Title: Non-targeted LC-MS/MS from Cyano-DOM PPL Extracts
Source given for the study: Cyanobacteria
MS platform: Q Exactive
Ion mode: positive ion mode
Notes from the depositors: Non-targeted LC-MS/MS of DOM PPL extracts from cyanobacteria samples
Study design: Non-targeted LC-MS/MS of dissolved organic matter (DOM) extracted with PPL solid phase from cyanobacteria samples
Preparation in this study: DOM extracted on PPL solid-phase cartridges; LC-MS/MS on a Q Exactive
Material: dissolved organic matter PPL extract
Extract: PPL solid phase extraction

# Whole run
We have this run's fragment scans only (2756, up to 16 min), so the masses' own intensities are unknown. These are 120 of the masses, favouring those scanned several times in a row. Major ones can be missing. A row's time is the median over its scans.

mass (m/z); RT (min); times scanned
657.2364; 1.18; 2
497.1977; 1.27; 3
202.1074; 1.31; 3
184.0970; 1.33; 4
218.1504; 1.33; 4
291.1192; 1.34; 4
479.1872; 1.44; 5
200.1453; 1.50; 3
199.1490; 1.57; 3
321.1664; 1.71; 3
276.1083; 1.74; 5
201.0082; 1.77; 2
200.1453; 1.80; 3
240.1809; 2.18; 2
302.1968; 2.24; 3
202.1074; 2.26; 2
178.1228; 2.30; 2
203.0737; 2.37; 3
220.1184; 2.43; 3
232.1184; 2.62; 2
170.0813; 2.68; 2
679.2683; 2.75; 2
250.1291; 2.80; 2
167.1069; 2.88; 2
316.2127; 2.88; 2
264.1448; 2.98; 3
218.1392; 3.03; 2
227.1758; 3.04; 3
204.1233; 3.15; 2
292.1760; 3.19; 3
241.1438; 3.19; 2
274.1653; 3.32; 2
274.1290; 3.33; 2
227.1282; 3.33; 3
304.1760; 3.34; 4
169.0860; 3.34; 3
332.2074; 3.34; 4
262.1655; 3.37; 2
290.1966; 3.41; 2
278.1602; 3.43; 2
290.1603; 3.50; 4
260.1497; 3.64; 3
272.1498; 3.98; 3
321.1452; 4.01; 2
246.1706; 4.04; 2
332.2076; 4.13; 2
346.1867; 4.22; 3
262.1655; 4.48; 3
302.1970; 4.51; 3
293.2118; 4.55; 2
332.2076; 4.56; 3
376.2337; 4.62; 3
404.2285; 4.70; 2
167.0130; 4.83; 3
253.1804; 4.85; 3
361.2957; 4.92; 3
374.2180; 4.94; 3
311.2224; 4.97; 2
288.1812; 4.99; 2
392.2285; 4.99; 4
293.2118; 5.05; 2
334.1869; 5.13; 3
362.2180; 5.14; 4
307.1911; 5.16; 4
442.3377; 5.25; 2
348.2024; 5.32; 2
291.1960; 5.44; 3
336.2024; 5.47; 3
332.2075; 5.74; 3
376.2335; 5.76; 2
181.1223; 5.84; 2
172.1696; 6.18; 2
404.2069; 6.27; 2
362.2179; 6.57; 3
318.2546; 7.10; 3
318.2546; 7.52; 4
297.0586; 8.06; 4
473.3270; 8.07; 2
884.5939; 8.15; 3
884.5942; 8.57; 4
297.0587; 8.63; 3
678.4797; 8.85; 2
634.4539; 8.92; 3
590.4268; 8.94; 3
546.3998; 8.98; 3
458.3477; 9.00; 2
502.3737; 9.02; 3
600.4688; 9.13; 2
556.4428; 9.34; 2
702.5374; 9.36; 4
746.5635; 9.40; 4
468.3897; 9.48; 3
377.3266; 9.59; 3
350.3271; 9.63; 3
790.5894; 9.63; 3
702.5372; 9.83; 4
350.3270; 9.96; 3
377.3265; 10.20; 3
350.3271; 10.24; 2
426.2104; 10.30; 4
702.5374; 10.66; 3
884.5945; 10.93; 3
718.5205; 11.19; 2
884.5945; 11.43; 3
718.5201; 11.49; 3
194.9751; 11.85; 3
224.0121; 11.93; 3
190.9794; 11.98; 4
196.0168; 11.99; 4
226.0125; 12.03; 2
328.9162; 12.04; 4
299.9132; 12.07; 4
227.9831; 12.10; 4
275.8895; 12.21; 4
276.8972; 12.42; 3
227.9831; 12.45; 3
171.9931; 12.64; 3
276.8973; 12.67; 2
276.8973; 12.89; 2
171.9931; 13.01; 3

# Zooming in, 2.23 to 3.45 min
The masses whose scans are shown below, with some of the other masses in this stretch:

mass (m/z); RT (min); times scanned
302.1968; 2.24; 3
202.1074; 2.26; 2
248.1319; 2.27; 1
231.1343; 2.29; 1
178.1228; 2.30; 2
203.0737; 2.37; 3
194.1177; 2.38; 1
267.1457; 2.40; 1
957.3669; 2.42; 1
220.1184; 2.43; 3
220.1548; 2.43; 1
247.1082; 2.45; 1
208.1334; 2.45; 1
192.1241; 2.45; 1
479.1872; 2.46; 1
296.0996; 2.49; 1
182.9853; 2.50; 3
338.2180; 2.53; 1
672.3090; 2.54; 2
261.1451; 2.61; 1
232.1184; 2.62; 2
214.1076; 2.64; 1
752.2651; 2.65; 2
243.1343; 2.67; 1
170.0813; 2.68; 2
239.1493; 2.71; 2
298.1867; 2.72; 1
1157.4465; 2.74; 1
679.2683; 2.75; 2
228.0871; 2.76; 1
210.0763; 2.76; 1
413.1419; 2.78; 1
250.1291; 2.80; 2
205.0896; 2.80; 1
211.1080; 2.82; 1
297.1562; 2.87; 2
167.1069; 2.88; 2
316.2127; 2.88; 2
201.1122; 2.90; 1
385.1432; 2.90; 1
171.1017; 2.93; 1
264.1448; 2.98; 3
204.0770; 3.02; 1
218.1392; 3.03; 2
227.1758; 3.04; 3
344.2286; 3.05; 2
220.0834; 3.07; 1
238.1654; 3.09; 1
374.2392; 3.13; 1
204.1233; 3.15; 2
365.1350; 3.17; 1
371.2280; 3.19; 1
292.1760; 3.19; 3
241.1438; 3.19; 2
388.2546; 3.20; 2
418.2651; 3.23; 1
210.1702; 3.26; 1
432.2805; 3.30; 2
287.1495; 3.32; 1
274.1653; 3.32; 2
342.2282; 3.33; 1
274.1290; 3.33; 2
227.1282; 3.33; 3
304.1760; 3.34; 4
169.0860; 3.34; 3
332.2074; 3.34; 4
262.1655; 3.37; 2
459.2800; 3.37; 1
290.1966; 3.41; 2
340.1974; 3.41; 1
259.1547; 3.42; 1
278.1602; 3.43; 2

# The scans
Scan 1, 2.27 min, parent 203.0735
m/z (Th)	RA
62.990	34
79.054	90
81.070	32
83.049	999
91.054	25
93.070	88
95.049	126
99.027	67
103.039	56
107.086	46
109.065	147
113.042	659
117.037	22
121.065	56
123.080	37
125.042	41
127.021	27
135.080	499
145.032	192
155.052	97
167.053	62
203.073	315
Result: Tentative formulas, best first: C9H15O3S+, score 0.86. If C9H15O3S+: fragment formulas: 167.053 C9H11OS+, 155.052 C8H11OS+, 145.032 C6H9O2S+, 135.080 C9H11O+, 125.042 C7H9S+, 121.065 C8H9O+, 113.042 C6H9S+, 109.065 C7H9O+, 107.086 C8H11+, 103.039 C4H7O3+, 99.027 C5H7S+, 95.049 C6H7O+, 93.070 C7H9+, 83.049 C5H7O+, 79.054 C6H7+.

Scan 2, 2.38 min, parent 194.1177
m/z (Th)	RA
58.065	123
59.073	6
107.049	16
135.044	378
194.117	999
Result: Tentatively (4-carboxyphenyl)methyl-trimethylazanium, C[N+](C)(C)Cc1ccc(C(=O)O)cc1 or a related isomer (C11H16NO2, [M]+).
Possible structures for C11H16NO2 [M]+ (probability): (4-carboxyphenyl)methyl-trimethylazanium, C[N+](C)(C)Cc1ccc(C(=O)O)cc1: 35% | (3-carboxyphenyl)methyl-trimethylazanium, C[N+](C)(C)Cc1cccc(C(=O)O)c1: 6% | none of these: 59%
Peak formulas, by exact mass: 194.117 C11H16NO2+ precursor | 135.044 C8H7O2+ (loss of C3H9N) | 107.049 C7H7O+ (loss of C4H9NO) | 58.065 C3H8N+ (loss of C8H8O2)

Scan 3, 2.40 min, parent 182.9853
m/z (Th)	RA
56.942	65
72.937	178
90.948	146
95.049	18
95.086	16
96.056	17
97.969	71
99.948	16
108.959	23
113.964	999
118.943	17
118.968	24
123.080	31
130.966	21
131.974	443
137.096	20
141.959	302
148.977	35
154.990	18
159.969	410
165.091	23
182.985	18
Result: Likely inorganic or metal-containing ion.

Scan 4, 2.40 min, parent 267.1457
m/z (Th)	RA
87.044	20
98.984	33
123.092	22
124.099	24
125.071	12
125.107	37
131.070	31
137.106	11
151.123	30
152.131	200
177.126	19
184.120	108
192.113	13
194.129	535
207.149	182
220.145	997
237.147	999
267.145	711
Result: Tentative composition C11H23O7+. This scan alone may not settle the call. Much of the strong signal is not assigned to this ion.

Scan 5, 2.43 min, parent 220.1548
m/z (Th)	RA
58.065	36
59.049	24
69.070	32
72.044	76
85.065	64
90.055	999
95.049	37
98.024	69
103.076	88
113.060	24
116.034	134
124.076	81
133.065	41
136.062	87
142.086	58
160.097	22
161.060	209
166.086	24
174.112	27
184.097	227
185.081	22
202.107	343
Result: Tentative composition C10H22NO4+. This scan alone may not settle the call.
Peak formulas, by exact mass: 103.076 C5H11O2+ (loss of C5H11NO2) | 85.065 C5H9O+ (loss of C5H13NO3)

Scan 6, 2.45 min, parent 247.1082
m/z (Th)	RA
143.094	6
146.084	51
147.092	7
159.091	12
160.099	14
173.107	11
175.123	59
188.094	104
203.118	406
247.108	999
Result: Ion C13H15N2O3+, likely [M+H]+ of C13H14N2O3; structure open.
Possible structures for C13H14N2O3 [M+H]+ (probability): CCC1(O)C(=O)OCc2cn3cc(C)nc3cc21 (in silico): 19% | none of these: 81%
Peak formulas, by exact mass: 247.108 C13H15N2O3+ precursor | 203.118 C12H15N2O+ (loss of CO2) | 188.094 C11H12N2O+• | 175.123 C11H15N2+ (loss of C2O3) | 146.084 C9H10N2+•

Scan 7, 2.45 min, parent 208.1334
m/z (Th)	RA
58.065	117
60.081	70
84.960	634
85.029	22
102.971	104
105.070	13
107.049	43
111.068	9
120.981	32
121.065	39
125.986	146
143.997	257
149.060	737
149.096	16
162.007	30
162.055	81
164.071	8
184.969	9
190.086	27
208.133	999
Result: Ion formula C12H18NO2+; adduct and structure open. This scan alone may not settle the call.

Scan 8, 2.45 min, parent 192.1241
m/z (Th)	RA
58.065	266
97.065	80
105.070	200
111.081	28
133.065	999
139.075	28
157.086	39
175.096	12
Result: Ion formula C8H18NO4+; adduct and structure open.

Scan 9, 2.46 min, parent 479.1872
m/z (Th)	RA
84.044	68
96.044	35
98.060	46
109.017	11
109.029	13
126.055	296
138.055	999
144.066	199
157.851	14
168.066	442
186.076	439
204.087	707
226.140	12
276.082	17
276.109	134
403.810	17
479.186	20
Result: Ion formula C19H31N2O12+; adduct and structure open. Likely class: Organooxygen compounds.
Peak formulas, by exact mass: 479.186 C19H31N2O12+ precursor | 276.109 C11H18NO7+ | 204.087 C8H14NO5+ | 186.076 C8H12NO4+ | 168.066 C8H10NO3+ | 144.066 C6H10NO3+ | 138.055 C7H8NO2+ | 126.055 C6H8NO2+ | 98.060 C5H8NO+ | 84.044 C4H6NO+

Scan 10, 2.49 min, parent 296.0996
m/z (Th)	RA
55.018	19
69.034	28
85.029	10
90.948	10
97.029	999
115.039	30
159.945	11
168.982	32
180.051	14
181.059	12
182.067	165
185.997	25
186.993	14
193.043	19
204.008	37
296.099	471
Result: Tentative formulas, best first: C10H18NO9+, score 0.10. By mass alone: 97.029 C5H5O2+.

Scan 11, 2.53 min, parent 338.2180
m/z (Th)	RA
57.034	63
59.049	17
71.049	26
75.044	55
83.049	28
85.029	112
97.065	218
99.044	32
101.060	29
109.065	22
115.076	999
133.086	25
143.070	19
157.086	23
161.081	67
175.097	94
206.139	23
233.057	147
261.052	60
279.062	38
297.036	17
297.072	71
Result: Ion C15H32NO7+, likely [M+NH4]+ of C15H28O7; structure open.
Peak formulas, by exact mass: 175.097 C8H15O4+ (loss of C7H17NO3) | 161.081 C7H13O4+ (loss of C8H19NO3) | 115.076 C6H11O2+ | 97.065 C6H9O+ | 85.029 C4H5O2+ | 75.044 C3H7O2+ | 57.034 C3H5O+

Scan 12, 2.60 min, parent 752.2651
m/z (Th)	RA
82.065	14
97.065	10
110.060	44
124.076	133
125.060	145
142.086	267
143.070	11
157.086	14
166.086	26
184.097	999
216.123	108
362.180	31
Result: Precursor ion composition C24H50NO25+; no structure assigned.
Peak formulas, by exact mass: 216.123 C10H18NO4+ | 184.097 C9H14NO3+ | 125.060 C7H9O2+

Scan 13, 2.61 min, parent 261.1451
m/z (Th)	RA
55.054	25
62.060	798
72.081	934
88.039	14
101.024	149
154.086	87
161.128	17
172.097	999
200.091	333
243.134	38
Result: Ion C11H21N2O5+, likely [M+H]+ of C11H20N2O5; structure open. Likely class: Carboxylic acids and derivatives.
Peak formulas, by exact mass: 200.091 C9H14NO4+ (loss of C2H7NO) | 172.097 C8H14NO3+ (loss of C3H7NO2) | 154.086 C8H12NO2+ (loss of C3H9NO3) | 101.024 C4H5O3+ (loss of C7H16N2O2) | 72.081 C4H10N+ (loss of C7H11NO5) | 62.060 C2H8NO+ (loss of C9H13NO4)

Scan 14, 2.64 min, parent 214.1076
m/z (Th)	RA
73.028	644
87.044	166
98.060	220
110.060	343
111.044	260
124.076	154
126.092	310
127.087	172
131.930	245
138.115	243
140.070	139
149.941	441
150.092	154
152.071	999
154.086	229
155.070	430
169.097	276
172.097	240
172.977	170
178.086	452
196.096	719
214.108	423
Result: Ion formula C10H16NO4+; adduct and structure open.
Peak formulas, by exact mass: 214.108 C10H16NO4+ precursor | 196.096 C10H14NO3+ (loss of H2O) | 178.086 C10H12NO2+ (loss of 2 H2O) | 172.097 C8H14NO3+ (loss of C2H2O) | 155.070 C8H11O3+ (loss of C2H5NO) | 154.086 C8H12NO2+ (loss of C2H4O2) | 152.071 C8H10NO2+ (loss of C2H6O2) | 150.092 C9H12NO+ (loss of CH2O2 + H2O) | 140.070 C7H10NO2+ (loss of C3H6O2) | 126.092 C7H12NO+ (loss of C3H4O3) | 124.076 C7H10NO+ (loss of C3H6O3) | 111.044 C6H7O2+ (loss of C4H9NO2) | 110.060 C6H8NO+ (loss of C4H8O3) | 98.060 C5H8NO+ (loss of C5H8O3) | 87.044 C4H7O2+ (loss of C6H9NO2) | 73.028 C3H5O2+ (loss of C7H11NO2)

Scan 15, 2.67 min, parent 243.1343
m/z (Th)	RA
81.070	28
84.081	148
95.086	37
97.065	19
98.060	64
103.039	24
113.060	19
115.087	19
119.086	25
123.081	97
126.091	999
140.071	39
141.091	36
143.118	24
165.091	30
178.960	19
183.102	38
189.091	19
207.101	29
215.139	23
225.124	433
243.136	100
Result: Ion C11H19N2O4+, likely [M+H]+ of C11H18N2O4; structure open.
Possible structures for C11H18N2O4 [M+H]+ (probability): 4-oxo-4-[3-(2-oxopyrrolidin-1-yl)propylamino]butanoic acid, O=C(O)CCC(=O)NCCCN1CCCC1=O (in silico): 21% | none of these: 79%
Peak formulas, by exact mass: 243.136 C11H19N2O4+ precursor | 225.124 C11H17N2O3+ (loss of H2O) | 126.091 C7H12NO+ (loss of C4H7NO3) | 123.081 C8H11O+ (loss of C3H8N2O3) | 98.060 C5H8NO+ (loss of C6H11NO3) | 84.081 C5H10N+ (loss of C6H9NO4)

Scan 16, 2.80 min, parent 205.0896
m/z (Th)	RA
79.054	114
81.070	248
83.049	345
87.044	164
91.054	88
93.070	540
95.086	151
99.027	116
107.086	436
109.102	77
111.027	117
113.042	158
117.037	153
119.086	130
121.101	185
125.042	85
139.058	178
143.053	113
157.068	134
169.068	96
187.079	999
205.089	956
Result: Ion formula C9H17O3S+; adduct and structure open.
Peak formulas, by exact mass: 205.089 C9H17O3S+ precursor | 187.079 C9H15O2S+ (loss of H2O) | 169.068 C9H13OS+ (loss of 2 H2O) | 157.068 C8H13OS+ (loss of CH4O2) | 143.053 C7H11OS+ (loss of C2H6O2) | 139.058 C8H11S+ | 125.042 C7H9S+ | 121.101 C9H13+ | 119.086 C9H11+ | 117.037 C5H9OS+ (loss of C4H8O2) | 113.042 C6H9S+ (loss of C3H8O3) | 111.027 C6H7S+ | 109.102 C8H13+ (loss of CH4O3S) | 107.086 C8H11+ | 99.027 C5H7S+ (loss of C4H10O3) | 95.086 C7H11+ (loss of C2H6O3S) | 93.070 C7H9+ | 91.054 C7H7+ | 87.044 C4H7O2+ (loss of C5H10OS) | 83.049 C5H7O+ (loss of C4H10O2S) | 81.070 C6H9+ (loss of C3H8O3S) | 79.054 C6H7+

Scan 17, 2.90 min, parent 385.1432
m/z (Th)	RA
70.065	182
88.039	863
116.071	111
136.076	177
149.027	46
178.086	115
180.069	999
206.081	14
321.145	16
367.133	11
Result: Ion C17H25N2O6S+, likely [M+H]+ of C17H24N2O6S; structure open. Likely class: Carboxylic acids and derivatives.
Possible structures for C17H24N2O6S [M+H]+ (probability): CC(=O)NC(Cc1ccc(O)cc1)C(=O)N(C)C(CC[S+](C)[O-])C(=O)O (in silico): 10% | none of these: 90%
Peak formulas, by exact mass: 180.069 C6H14NO3S+ | 178.086 C10H12NO2+ | 149.027 C5H9O3S+ | 136.076 C8H10NO+ | 116.071 C5H10NO2+ | 88.039 C3H6NO2+ | 70.065 C4H8N+

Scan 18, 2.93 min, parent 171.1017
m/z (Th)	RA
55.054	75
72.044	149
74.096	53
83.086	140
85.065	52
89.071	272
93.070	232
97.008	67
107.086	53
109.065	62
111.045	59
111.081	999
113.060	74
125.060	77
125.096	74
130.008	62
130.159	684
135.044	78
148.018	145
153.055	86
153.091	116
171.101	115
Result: Ion C9H15O3+, likely [M+H]+ of C9H14O3; structure open.
Peak formulas, by exact mass: 171.101 C9H15O3+ precursor | 153.091 C9H13O2+ (loss of H2O) | 125.096 C8H13O+ (loss of CH2O2) | 125.060 C7H9O2+ (loss of C2H6O) | 113.060 C6H9O2+ (loss of C3H6O) | 111.081 C7H11O+ (loss of C2H4O2) | 111.045 C6H7O2+ (loss of C3H8O) | 109.065 C7H9O+ (loss of C2H6O2) | 107.086 C8H11+ (loss of CH2O2 + H2O) | 93.070 C7H9+ (loss of C2H6O3) | 85.065 C5H9O+ (loss of C4H6O2) | 83.086 C6H11+ (loss of C3H4O3) | 55.054 C4H7+ (loss of C5H8O3)

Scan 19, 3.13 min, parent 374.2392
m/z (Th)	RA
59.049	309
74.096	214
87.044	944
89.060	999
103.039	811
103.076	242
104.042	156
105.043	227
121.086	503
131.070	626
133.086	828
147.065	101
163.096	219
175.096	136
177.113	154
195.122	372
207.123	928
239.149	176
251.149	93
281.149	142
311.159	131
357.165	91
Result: Ion formula C15H36NO9+; adduct and structure open. Likely class: Organooxygen compounds. This scan alone may not settle the call.
Peak formulas, by exact mass: 239.149 C10H23O6+ (loss of C5H13NO3) | 195.122 C8H19O5+ (loss of C7H17NO4) | 177.113 C8H17O4+ | 175.096 C8H15O4+ | 163.096 C7H15O4+ | 147.065 C6H11O4+ | 133.086 C6H13O3+ | 131.070 C6H11O3+ | 121.086 C5H13O3+ | 103.076 C5H11O2+ | 103.039 C4H7O3+ | 89.060 C4H9O2+ | 87.044 C4H7O2+ | 59.049 C3H7O+

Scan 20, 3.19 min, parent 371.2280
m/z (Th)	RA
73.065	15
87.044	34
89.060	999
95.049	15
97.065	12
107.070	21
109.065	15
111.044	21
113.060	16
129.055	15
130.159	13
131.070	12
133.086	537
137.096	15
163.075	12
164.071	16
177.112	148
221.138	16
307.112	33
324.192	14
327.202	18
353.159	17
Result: C16H34O9, seen as [M+H]+; assigned to Octaethylene glycol, OCCOCCOCCOCCOCCOCCOCCOCCO. Likely class: Organooxygen compounds.
Possible structures for C16H34O9 [M+H]+ (probability): Octaethylene glycol, OCCOCCOCCOCCOCCOCCOCCOCCO: 91% | none of these: 9%
Peak formulas, by exact mass: 177.112 C8H17O4+ from *CCOCCOCCOCCO | 133.086 C6H13O3+ from *CCOCCOCCO | 89.060 C4H9O2+ from *CCOCCO

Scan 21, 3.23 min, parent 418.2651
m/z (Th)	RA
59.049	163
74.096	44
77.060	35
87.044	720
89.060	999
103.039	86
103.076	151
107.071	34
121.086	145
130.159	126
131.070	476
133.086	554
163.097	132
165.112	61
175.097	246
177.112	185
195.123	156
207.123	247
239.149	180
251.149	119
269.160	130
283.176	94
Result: Ion C17H40NO10+, likely [M+NH4]+ of C17H36O10; structure open.
Peak formulas, by exact mass: 283.176 C12H27O7+ (loss of C5H13NO3) | 269.160 C11H25O7+ (loss of C6H15NO3) | 239.149 C10H23O6+ (loss of C7H17NO4) | 207.123 C9H19O5+ | 195.123 C8H19O5+ | 177.112 C8H17O4+ | 175.097 C8H15O4+ | 165.112 C7H17O4+ | 163.097 C7H15O4+ | 133.086 C6H13O3+ | 131.070 C6H11O3+ | 121.086 C5H13O3+ | 103.076 C5H11O2+ | 103.039 C4H7O3+ | 89.060 C4H9O2+ | 87.044 C4H7O2+ | 59.049 C3H7O+

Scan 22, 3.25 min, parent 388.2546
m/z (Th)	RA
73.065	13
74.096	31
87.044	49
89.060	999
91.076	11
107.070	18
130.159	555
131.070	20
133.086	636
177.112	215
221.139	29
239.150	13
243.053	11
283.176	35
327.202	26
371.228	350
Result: Appears at about the same time as scan 20, and together they fit one molecule, C16H34O9, as [M+H]+ there and [M+NH4]+ here. So this ion is probably C16H38NO9+.
Peak formulas, by exact mass: 371.228 C16H35O9+ (loss of NH3) | 177.112 C8H17O4+ | 133.086 C6H13O3+ | 89.060 C4H9O2+ | 87.044 C4H7O2+

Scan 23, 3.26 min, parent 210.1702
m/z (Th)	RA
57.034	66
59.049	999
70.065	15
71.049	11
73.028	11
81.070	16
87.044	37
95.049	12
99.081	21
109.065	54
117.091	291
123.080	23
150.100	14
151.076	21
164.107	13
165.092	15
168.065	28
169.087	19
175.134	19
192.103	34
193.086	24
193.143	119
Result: Ion C9H24NO4+, likely [M+NH4]+ of C9H20O4; structure open. Likely class: Organooxygen compounds.
Possible structures for C9H20O4 [M+NH4]+ (probability): 1-[2-(2-hydroxypropoxy)propoxy]propan-2-ol, CC(O)COCC(C)OCC(C)O: 14% | 3-[3-(3-hydroxypropoxy)propoxy]propan-1-ol, OCCCOCCCOCCCO: 12% | 2-[2-(2-hydroxypropoxy)propoxy]propan-1-ol, CC(O)COC(C)COC(C)CO: 7% | none of these: 67%
Peak formulas, by exact mass: 193.143 C9H21O4+ (loss of NH3) | 117.091 C6H13O2+ | 109.065 C7H9O+ | 59.049 C3H7O+ | 57.034 C3H5O+

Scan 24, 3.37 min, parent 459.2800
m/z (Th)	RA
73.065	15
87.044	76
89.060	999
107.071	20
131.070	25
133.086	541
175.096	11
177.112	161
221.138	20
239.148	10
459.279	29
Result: C20H42O11, seen as [M+H]+; assigned to decaethylene glycol, OCCOCCOCCOCCOCCOCCOCCOCCOCCOCCO. Likely class: Organooxygen compounds.
Possible structures for C20H42O11 [M+H]+ (probability): decaethylene glycol, OCCOCCOCCOCCOCCOCCOCCOCCOCCOCCO: 92% | none of these: 8%
Peak formulas, by exact mass: 459.279 C20H43O11+ precursor | 177.112 C8H17O4+ from *CCOCCOCCOCCO | 133.086 C6H13O3+ from *CCOCCOCCO | 89.060 C4H9O2+ from *CCOCCO | 87.044 C4H7O2+

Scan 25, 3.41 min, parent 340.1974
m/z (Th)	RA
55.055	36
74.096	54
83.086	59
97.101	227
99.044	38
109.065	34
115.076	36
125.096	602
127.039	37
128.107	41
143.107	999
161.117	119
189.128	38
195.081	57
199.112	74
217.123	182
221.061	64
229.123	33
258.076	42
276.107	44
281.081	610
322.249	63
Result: Ion C14H30NO8+, likely [M+NH4]+ of C14H26O8; structure open. Likely class: Fatty Acyls. This scan alone may not settle the call.
Peak formulas, by exact mass: 161.117 C8H17O3+ (loss of C6H13NO5) | 143.107 C8H15O2+ (loss of C6H15NO6) | 125.096 C8H13O+ | 97.101 C7H13+ | 83.086 C6H11+

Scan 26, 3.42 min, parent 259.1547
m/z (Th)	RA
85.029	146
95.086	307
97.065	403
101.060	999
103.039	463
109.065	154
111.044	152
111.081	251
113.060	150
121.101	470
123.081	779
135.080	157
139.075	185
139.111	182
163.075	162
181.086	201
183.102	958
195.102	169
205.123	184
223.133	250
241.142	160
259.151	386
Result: Tentative composition C13H23O5+.
Peak formulas, by exact mass: 259.151 C13H23O5+ precursor | 241.142 C13H21O4+ (loss of H2O) | 223.133 C13H19O3+ (loss of 2 H2O) | 205.123 C13H17O2+ (loss of 3 H2O) | 195.102 C11H15O3+ | 183.102 C10H15O3+ (loss of C3H8O2) | 181.086 C10H13O3+ | 163.075 C10H11O2+ | 139.111 C9H15O+ (loss of C4H8O4) | 139.075 C8H11O2+ (loss of C5H12O3) | 135.080 C9H11O+ | 123.081 C8H11O+ (loss of C5H12O4) | 121.101 C9H13+ (loss of C4H10O5) | 113.060 C6H9O2+ (loss of C7H14O3) | 111.081 C7H11O+ (loss of C6H12O4) | 111.044 C6H7O2+ (loss of C7H16O3) | 109.065 C7H9O+ (loss of C6H14O4) | 103.039 C4H7O3+ (loss of C9H16O2) | 101.060 C5H9O2+ (loss of C8H14O3) | 97.065 C6H9O+ (loss of C7H14O4) | 95.086 C7H11+ (loss of C6H12O5) | 85.029 C4H5O2+ (loss of C9H18O3)

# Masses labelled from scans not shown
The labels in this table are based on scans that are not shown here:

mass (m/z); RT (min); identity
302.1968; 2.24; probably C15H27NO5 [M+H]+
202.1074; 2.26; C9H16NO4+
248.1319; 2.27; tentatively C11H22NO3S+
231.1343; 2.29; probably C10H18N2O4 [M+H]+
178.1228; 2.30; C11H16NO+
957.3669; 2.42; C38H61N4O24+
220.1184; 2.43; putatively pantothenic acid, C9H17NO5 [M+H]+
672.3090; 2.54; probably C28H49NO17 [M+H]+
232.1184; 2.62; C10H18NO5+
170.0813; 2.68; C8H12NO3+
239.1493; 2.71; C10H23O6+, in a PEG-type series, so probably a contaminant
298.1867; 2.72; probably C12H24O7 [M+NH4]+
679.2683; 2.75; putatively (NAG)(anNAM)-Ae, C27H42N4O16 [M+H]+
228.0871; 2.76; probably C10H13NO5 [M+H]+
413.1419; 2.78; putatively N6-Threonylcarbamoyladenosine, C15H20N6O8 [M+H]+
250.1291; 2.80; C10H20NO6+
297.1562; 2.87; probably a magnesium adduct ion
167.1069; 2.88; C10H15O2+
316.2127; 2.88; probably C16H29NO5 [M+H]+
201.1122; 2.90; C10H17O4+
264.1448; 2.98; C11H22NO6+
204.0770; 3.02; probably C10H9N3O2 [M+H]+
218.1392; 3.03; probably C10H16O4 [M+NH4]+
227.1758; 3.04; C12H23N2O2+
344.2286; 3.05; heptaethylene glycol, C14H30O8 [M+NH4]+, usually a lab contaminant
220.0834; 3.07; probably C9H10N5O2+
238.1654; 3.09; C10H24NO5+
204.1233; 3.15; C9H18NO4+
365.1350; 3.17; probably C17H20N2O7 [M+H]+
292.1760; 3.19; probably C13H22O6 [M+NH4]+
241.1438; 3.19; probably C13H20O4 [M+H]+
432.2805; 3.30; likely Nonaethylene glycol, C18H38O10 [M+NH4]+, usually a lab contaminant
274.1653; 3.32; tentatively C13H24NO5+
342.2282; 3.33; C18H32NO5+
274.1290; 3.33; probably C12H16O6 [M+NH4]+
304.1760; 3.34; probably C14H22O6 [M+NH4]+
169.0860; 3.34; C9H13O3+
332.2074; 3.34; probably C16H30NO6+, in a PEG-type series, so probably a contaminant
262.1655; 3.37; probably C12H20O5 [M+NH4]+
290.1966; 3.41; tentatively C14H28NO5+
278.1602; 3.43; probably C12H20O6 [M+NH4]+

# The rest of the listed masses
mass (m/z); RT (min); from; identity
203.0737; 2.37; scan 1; unassigned
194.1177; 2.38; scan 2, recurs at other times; tentatively (4-carboxyphenyl)methyl-trimethylazanium or an isomer, C11H16NO2 [M]+, usually a lab contaminant (perhaps background, or a peak's tail)
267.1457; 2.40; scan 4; tentatively C11H23O7+ (the spectrum may be mixed)
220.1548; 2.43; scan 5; tentatively C10H22NO4+
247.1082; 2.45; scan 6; probably C13H14N2O3 [M+H]+
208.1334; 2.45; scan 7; probably C12H18NO2+
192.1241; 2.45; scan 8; probably C8H18NO4+
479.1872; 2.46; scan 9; C19H31N2O12+
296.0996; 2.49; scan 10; unassigned
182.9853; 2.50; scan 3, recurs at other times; probably an inorganic or metal-containing ion (perhaps background, or a peak's tail)
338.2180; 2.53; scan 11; probably C15H28O7 [M+NH4]+
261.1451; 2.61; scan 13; probably C11H20N2O5 [M+H]+
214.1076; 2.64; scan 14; C10H16NO4+
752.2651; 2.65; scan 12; C24H50NO25+
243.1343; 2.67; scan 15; probably C11H18N2O4 [M+H]+
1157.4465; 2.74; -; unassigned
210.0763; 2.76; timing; probably [M+H-H2O]+ of the molecule that gives 228.0871 (C10H13NO5)
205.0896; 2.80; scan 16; C9H17O3S+
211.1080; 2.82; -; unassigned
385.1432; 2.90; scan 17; probably C17H24N2O6S [M+H]+
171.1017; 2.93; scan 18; probably C9H14O3 [M+H]+
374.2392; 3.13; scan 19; probably C15H36NO9+
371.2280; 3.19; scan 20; Octaethylene glycol, C16H34O9 [M+H]+, usually a lab contaminant
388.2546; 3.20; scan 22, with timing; probably [M+NH4]+ of the molecule that gives 371.2280 (Octaethylene glycol), usually a lab contaminant
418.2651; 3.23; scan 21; probably C17H36O10 [M+NH4]+
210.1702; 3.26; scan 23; probably C9H20O4 [M+NH4]+
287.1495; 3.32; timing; probably [M+H]+ of the molecule that gives 304.1760 (C14H22O6)
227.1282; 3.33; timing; probably [M+H-H2O]+ of the molecule that gives 262.1655 (C12H20O5)
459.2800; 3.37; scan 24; decaethylene glycol, C20H42O11 [M+H]+, usually a lab contaminant
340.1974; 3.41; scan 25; probably C14H26O8 [M+NH4]+
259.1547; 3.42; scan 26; tentatively C13H23O5+

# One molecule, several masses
- At 2.76 min, 2 masses probably come from one molecule, C10H13NO5: 228.0871 [M+H]+ and 210.0763 [M+H-H2O]+.
- At 3.19 min, 2 masses probably come from one molecule, Octaethylene glycol (C16H34O9), usually a lab contaminant: 371.2280 [M+H]+ and 388.2546 [M+NH4]+.
- At 3.34 min, 2 masses probably come from one molecule, C14H22O6: 304.1760 [M+NH4]+ and 287.1495 [M+H]+.
- At 3.37 min, 2 masses probably come from one molecule, C12H20O5: 262.1655 [M+NH4]+ and 227.1282 [M+H-H2O]+.